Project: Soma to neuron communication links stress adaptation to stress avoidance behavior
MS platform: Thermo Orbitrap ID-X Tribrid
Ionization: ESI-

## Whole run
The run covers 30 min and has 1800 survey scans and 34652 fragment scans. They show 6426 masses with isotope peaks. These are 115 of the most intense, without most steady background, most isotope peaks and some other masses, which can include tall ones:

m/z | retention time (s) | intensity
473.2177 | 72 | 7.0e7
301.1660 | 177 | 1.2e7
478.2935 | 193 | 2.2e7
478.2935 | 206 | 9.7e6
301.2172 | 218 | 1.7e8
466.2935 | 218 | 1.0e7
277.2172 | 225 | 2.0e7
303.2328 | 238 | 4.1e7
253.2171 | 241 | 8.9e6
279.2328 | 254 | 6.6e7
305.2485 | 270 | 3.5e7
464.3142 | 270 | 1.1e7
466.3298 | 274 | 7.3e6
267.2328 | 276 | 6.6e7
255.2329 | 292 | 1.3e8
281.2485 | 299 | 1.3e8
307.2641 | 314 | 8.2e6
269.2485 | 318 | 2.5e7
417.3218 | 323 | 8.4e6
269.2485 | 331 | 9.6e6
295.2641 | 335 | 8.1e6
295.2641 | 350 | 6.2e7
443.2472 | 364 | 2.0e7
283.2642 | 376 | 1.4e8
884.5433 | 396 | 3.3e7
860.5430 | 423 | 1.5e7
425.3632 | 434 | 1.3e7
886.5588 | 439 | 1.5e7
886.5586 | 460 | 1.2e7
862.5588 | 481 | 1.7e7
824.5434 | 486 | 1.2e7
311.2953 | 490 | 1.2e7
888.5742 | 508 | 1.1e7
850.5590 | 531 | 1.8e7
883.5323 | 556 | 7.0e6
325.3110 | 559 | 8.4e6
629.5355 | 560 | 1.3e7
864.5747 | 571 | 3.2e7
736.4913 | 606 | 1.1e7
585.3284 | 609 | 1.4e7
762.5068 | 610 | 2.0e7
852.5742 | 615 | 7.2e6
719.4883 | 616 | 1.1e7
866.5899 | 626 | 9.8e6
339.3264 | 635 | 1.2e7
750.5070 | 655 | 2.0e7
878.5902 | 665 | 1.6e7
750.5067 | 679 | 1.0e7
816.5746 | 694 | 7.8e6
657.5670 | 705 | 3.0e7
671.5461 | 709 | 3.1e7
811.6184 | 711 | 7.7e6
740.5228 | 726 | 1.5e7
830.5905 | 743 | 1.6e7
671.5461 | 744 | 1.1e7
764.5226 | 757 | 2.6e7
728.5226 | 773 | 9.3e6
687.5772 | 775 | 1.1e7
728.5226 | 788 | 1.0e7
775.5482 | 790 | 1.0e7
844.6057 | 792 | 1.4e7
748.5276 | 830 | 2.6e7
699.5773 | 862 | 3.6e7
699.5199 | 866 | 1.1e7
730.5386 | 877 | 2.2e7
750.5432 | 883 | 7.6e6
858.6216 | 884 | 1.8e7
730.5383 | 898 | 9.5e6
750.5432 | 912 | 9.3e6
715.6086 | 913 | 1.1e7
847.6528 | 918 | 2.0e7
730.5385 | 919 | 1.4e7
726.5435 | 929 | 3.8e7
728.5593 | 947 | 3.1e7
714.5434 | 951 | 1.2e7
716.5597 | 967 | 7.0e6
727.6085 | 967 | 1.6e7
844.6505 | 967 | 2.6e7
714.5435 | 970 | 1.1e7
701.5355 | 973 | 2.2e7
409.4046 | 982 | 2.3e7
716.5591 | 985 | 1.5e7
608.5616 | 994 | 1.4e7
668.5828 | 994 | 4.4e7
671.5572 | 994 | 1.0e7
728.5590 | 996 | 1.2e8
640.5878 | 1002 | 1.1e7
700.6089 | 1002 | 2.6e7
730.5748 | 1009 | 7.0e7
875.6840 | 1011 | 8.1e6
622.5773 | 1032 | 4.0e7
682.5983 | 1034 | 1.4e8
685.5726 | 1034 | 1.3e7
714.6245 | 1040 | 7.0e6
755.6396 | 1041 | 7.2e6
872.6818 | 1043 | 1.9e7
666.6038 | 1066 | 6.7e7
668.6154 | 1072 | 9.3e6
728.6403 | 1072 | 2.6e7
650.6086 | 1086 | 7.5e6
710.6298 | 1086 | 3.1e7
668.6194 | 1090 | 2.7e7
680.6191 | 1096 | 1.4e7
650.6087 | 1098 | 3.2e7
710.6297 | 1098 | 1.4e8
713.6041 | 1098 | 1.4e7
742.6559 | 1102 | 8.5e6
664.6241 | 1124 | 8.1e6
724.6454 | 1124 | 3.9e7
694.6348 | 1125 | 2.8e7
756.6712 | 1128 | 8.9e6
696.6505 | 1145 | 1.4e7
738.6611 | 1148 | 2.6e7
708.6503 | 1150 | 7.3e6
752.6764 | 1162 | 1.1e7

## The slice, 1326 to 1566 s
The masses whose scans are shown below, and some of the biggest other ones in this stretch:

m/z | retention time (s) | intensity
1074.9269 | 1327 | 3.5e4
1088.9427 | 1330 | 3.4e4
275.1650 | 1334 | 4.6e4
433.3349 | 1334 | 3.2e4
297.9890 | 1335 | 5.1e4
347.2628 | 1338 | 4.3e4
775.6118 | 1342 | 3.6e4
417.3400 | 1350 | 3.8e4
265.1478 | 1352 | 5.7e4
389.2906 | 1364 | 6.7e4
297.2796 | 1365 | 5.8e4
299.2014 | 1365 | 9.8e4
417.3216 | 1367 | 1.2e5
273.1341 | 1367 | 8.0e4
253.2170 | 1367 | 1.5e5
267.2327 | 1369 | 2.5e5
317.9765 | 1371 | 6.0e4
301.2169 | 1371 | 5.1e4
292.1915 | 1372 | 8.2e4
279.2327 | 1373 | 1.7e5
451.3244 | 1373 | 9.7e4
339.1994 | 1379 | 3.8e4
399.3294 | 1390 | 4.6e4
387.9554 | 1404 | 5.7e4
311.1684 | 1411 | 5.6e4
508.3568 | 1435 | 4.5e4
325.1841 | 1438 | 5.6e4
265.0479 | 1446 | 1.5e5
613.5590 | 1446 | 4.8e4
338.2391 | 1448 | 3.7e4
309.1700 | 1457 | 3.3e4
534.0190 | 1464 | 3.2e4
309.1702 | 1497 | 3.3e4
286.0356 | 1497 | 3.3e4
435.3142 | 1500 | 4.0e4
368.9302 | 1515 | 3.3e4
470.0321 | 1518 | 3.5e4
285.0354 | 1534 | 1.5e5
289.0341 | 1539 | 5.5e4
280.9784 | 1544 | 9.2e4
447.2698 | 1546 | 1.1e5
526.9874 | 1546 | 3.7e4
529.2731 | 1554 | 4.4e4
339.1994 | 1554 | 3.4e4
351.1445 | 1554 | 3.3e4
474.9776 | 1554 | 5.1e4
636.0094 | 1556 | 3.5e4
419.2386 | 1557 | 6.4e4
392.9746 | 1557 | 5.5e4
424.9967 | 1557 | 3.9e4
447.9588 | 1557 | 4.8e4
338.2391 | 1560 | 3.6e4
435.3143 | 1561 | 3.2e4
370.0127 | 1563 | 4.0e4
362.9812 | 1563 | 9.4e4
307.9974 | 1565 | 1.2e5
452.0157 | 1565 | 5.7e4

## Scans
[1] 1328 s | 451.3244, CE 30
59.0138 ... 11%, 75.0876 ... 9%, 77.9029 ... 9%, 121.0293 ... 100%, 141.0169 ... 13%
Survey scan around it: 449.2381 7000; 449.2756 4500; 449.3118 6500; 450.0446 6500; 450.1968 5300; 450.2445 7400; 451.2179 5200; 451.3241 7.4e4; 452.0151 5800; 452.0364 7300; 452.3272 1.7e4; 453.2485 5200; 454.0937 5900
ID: Candidate ion formulas, none certain: C27H47O3S- 0.53. The first would be C27H48O3S as [M-H]-. Assuming C27H47O3S-: assigned ions: 121.0293 C7H5O2-, 59.0138 C2H3O2-. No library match.

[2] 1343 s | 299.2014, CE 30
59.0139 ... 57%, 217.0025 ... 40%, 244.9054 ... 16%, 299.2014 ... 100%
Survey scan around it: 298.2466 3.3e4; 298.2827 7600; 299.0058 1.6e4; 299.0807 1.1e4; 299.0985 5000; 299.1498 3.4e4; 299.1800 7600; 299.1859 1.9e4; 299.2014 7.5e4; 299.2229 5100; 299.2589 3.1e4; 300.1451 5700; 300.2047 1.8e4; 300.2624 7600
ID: Tentative composition C20H27O2-. A better scan would help confirm this. The spectrum may be mixed.
Peak assignments: 59.0139: C2H3O2- | 299.2014: C20H27O2- (precursor)

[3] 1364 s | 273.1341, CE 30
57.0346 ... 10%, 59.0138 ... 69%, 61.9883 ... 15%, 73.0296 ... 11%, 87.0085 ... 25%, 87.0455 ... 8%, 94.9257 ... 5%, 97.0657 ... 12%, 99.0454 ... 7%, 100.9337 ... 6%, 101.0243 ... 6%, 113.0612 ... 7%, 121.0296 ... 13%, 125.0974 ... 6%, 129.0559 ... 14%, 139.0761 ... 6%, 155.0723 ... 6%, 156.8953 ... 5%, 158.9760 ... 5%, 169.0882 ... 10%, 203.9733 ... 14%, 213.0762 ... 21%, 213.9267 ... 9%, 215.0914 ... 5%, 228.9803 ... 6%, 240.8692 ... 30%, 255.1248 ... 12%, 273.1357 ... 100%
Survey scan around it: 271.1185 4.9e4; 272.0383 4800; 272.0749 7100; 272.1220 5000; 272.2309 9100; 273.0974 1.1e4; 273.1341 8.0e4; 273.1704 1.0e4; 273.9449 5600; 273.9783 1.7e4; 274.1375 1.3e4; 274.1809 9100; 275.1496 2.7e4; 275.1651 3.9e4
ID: Tentative composition C13H21O6-.
Peak assignments: 57.0346: C3H5O- | 59.0138: C2H3O2- | 73.0296: C3H5O2- | 87.0085: C3H3O3- | 87.0455: C4H7O2- | 97.0657: C6H9O- | 99.0454: C5H7O2- | 101.0243: C4H5O3- | 113.0612: C6H9O2- | 121.0296: C7H5O2- | 125.0974: C8H13O- | 129.0559: C6H9O3- | 139.0761: C8H11O2- | 213.0762: C10H13O5- (C3H8O lost) | 215.0914: C10H15O5- (C3H6O lost) | 273.1357: C13H21O6- (precursor)

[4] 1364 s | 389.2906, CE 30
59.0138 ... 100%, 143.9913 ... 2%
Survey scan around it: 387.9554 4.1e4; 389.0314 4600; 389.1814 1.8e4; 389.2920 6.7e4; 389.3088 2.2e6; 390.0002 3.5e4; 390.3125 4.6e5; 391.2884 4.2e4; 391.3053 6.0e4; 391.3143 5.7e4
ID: Tentative composition C21H41O6-. The spectrum may be mixed.
Peak assignments: 59.0138: C2H3O2-

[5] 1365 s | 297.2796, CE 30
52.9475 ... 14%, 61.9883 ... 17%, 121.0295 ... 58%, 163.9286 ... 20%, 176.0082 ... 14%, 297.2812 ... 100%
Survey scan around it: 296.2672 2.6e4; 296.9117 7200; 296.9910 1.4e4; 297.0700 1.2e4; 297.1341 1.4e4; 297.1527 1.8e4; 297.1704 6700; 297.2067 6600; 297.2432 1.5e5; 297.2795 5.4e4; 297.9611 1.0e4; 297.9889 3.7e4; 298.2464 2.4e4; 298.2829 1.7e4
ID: Tentative composition C19H37O2-. The spectrum may be mixed.

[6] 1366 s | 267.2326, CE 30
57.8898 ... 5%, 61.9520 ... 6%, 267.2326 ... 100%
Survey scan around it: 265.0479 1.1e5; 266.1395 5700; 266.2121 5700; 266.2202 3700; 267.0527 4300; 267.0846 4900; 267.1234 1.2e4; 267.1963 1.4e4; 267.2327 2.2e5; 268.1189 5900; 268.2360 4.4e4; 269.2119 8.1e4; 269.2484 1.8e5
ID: Tentative composition C17H31O2-. A better scan would help confirm this.

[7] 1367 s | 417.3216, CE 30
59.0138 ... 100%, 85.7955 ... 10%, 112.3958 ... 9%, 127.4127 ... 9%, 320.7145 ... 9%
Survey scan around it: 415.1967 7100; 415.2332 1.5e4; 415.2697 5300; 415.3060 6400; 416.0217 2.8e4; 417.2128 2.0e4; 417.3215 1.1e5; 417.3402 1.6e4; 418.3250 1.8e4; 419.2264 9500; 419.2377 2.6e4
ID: Composition C23H45O6-; not identified further. A better scan would help confirm this.
Peak assignments: 59.0138: C2H3O2-

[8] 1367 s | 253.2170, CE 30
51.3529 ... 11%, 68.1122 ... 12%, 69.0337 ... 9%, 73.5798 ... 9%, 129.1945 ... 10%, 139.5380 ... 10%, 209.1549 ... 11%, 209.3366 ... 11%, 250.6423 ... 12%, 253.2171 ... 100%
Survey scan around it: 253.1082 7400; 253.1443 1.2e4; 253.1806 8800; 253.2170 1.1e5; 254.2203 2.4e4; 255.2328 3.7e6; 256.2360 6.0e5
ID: Tentative composition C16H29O2-. A better scan would help confirm this.

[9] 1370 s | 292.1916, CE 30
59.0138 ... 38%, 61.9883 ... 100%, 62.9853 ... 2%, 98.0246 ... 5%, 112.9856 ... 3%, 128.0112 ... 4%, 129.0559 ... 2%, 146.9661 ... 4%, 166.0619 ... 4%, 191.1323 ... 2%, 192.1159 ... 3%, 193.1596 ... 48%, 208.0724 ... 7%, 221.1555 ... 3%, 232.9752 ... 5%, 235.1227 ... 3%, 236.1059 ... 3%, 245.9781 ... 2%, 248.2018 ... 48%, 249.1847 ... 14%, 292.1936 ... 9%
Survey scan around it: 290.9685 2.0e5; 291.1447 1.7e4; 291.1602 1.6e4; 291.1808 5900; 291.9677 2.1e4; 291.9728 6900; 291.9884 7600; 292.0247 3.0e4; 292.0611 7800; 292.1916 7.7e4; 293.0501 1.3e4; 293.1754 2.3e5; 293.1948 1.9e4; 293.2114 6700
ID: Tentative composition C17H26NO3-. Another ion of the same compound would help confirm this. The spectrum may be mixed.
Peak assignments: 59.0138: C2H3O2- | 98.0246: C4H4NO2- | 193.1596: C13H21O- (C4H5NO2 lost) | 248.2018: C16H26NO- (CO2 lost) | 292.1936: C17H26NO3- (precursor)

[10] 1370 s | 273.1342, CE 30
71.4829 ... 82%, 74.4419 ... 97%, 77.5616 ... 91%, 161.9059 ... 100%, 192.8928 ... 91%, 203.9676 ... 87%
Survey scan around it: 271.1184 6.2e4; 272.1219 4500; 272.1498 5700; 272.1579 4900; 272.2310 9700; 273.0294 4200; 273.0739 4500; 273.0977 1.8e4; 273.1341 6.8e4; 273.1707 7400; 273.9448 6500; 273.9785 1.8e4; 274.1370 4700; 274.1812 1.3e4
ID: Tentative composition C13H21O6-. A better scan would help confirm this. Some main peaks are unassigned, so the spectrum may be mixed.

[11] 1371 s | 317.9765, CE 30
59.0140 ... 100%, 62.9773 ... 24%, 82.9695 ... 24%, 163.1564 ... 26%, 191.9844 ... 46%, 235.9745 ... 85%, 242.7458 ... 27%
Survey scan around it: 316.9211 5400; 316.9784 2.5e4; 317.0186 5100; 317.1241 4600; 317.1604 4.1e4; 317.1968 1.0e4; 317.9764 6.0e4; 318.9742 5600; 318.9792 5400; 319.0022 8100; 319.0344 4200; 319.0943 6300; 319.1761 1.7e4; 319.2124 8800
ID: Probably not a sample metabolite as such: salt cluster ion, C6H11NO8PNaK-. A better scan would help confirm this.

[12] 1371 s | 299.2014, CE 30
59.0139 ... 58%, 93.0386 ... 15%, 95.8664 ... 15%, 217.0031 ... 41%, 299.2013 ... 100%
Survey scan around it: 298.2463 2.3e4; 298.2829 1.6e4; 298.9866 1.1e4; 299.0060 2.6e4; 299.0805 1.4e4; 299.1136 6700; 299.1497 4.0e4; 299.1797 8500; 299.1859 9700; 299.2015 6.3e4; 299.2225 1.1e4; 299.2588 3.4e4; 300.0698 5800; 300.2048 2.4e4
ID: Tentative composition C20H27O2-. A better scan would help confirm this. The spectrum may be mixed.

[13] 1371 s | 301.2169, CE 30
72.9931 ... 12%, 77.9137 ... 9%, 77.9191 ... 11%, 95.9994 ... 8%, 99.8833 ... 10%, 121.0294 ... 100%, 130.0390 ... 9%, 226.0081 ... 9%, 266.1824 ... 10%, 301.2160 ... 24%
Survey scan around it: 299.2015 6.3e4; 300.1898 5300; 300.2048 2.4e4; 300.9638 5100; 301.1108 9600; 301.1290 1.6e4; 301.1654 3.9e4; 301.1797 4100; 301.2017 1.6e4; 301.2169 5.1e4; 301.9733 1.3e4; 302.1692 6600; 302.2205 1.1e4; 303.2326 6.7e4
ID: Tentative composition C20H29O2-. The spectrum may be mixed.
Peak assignments: 121.0294: C7H5O2- | 301.2160: C20H29O2- (precursor)

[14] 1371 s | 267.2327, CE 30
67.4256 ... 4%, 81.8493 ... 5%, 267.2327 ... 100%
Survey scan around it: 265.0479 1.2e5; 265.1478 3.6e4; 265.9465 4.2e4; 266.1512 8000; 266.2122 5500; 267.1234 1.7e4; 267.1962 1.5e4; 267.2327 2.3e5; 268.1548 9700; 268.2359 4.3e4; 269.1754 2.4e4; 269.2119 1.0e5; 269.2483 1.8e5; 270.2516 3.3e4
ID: Tentative composition C17H31O2-. A better scan would help confirm this.

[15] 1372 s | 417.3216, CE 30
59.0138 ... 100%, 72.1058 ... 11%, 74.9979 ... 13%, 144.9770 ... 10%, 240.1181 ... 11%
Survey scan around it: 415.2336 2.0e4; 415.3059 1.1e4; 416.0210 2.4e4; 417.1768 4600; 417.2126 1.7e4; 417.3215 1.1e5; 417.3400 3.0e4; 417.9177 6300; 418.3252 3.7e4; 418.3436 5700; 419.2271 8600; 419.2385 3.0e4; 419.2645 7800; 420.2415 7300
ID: Tentative composition C23H45O6-.
Peak assignments: 59.0138: C2H3O2-

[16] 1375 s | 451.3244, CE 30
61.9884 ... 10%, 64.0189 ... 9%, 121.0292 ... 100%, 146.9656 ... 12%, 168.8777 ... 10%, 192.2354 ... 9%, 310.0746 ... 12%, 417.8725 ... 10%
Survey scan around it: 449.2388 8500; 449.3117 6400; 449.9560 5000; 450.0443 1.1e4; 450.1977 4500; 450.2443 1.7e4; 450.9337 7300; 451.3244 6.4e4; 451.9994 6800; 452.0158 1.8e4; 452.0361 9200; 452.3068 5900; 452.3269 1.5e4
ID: Formula: undetermined. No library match.

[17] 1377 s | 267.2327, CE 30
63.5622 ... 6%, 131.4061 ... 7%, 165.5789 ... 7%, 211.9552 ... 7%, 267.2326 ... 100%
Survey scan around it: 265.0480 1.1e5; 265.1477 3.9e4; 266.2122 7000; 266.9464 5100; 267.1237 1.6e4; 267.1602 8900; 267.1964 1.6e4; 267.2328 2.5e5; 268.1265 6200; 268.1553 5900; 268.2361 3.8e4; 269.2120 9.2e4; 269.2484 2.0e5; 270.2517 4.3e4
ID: Tentative composition C17H31O2-. A better scan would help confirm this.

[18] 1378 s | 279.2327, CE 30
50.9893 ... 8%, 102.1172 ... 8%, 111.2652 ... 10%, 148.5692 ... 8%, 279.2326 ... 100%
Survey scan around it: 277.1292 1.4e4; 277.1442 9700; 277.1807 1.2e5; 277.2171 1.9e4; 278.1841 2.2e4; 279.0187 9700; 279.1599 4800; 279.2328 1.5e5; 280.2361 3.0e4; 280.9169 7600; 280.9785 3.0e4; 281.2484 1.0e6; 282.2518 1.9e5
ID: Composition C18H31O2-; not identified further. A better scan would help confirm this.

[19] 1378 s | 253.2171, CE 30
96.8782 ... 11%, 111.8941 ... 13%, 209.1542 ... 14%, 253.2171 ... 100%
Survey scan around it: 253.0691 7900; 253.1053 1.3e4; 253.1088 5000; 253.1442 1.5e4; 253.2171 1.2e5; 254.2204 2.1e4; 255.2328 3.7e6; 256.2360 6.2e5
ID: Likely formula C16H30O2 ([M-H]-, ion C16H29O2-).

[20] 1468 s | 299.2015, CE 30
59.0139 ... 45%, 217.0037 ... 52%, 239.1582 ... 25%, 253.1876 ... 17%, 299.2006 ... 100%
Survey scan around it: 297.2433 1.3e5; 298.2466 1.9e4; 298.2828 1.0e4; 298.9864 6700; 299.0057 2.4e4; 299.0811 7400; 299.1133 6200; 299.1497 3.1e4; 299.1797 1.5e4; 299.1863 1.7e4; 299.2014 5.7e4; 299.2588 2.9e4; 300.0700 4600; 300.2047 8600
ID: Tentative composition C20H27O2-. A better scan would help confirm this. The spectrum may be mixed.

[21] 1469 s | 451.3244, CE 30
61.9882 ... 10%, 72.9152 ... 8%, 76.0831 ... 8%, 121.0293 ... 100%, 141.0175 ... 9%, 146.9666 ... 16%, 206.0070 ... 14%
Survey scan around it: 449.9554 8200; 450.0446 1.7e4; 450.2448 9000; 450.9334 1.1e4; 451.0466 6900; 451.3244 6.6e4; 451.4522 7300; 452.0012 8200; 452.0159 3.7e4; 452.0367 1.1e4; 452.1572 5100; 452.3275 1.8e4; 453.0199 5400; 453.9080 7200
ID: Candidate ion formulas, none certain: C27H47O3S- 0.13. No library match. The spectrum may be mixed.

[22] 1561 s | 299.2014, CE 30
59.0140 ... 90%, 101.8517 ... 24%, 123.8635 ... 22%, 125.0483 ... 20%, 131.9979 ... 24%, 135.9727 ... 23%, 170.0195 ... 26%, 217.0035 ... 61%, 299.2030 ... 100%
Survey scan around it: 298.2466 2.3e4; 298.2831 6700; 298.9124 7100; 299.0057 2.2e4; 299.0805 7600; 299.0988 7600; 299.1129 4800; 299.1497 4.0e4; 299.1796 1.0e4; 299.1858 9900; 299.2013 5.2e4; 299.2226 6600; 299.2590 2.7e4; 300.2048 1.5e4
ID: Tentative composition C20H27O2-. A better scan would help confirm this. The spectrum may be mixed.

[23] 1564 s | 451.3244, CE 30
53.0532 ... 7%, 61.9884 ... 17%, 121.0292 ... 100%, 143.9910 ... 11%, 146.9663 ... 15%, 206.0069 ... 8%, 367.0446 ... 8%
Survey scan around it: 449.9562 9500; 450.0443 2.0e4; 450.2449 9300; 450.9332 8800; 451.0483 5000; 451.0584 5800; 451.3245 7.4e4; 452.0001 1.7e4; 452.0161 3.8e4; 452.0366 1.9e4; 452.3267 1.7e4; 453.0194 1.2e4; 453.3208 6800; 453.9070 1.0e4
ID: Candidate ion formulas, none certain: C27H47O3S- 0.20. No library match. The spectrum may be mixed.

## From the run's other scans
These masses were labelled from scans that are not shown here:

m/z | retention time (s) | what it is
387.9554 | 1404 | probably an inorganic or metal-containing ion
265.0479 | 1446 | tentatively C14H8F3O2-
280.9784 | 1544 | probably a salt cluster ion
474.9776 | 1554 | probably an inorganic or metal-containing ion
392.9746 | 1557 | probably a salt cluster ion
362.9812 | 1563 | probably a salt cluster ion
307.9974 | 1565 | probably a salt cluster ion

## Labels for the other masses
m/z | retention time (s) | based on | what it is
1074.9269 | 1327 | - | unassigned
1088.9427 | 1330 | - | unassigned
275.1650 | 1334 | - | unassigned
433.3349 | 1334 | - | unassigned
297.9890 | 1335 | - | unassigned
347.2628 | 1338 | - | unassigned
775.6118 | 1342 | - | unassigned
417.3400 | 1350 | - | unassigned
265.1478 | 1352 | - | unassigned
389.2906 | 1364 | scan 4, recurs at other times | tentatively C21H41O6- (the spectrum may be mixed) (perhaps background, or a peak's tail)
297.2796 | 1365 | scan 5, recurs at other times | tentatively C19H37O2- (the spectrum may be mixed) (perhaps background, or a peak's tail)
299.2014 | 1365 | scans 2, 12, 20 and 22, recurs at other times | tentatively C20H27O2- (the spectrum may be mixed) (perhaps background, or a peak's tail)
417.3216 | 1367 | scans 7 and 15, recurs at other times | probably C23H45O6- (perhaps background, or a peak's tail)
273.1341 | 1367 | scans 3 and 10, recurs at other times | tentatively C13H21O6- (perhaps background, or a peak's tail)
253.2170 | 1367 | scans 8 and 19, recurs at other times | probably C16H30O2 [M-H]- (perhaps background, or a peak's tail)
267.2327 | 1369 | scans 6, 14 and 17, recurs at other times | tentatively C17H31O2- (perhaps background, or a peak's tail)
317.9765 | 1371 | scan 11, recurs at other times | probably a salt cluster ion (perhaps background, or a peak's tail)
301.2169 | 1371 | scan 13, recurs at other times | tentatively C20H29O2- (the spectrum may be mixed) (perhaps background, or a peak's tail)
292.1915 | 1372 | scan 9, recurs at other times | tentatively C17H26NO3- (the spectrum may be mixed) (perhaps background, or a peak's tail)
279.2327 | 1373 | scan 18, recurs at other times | probably C18H31O2- (perhaps background, or a peak's tail)
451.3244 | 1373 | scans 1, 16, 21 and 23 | unassigned
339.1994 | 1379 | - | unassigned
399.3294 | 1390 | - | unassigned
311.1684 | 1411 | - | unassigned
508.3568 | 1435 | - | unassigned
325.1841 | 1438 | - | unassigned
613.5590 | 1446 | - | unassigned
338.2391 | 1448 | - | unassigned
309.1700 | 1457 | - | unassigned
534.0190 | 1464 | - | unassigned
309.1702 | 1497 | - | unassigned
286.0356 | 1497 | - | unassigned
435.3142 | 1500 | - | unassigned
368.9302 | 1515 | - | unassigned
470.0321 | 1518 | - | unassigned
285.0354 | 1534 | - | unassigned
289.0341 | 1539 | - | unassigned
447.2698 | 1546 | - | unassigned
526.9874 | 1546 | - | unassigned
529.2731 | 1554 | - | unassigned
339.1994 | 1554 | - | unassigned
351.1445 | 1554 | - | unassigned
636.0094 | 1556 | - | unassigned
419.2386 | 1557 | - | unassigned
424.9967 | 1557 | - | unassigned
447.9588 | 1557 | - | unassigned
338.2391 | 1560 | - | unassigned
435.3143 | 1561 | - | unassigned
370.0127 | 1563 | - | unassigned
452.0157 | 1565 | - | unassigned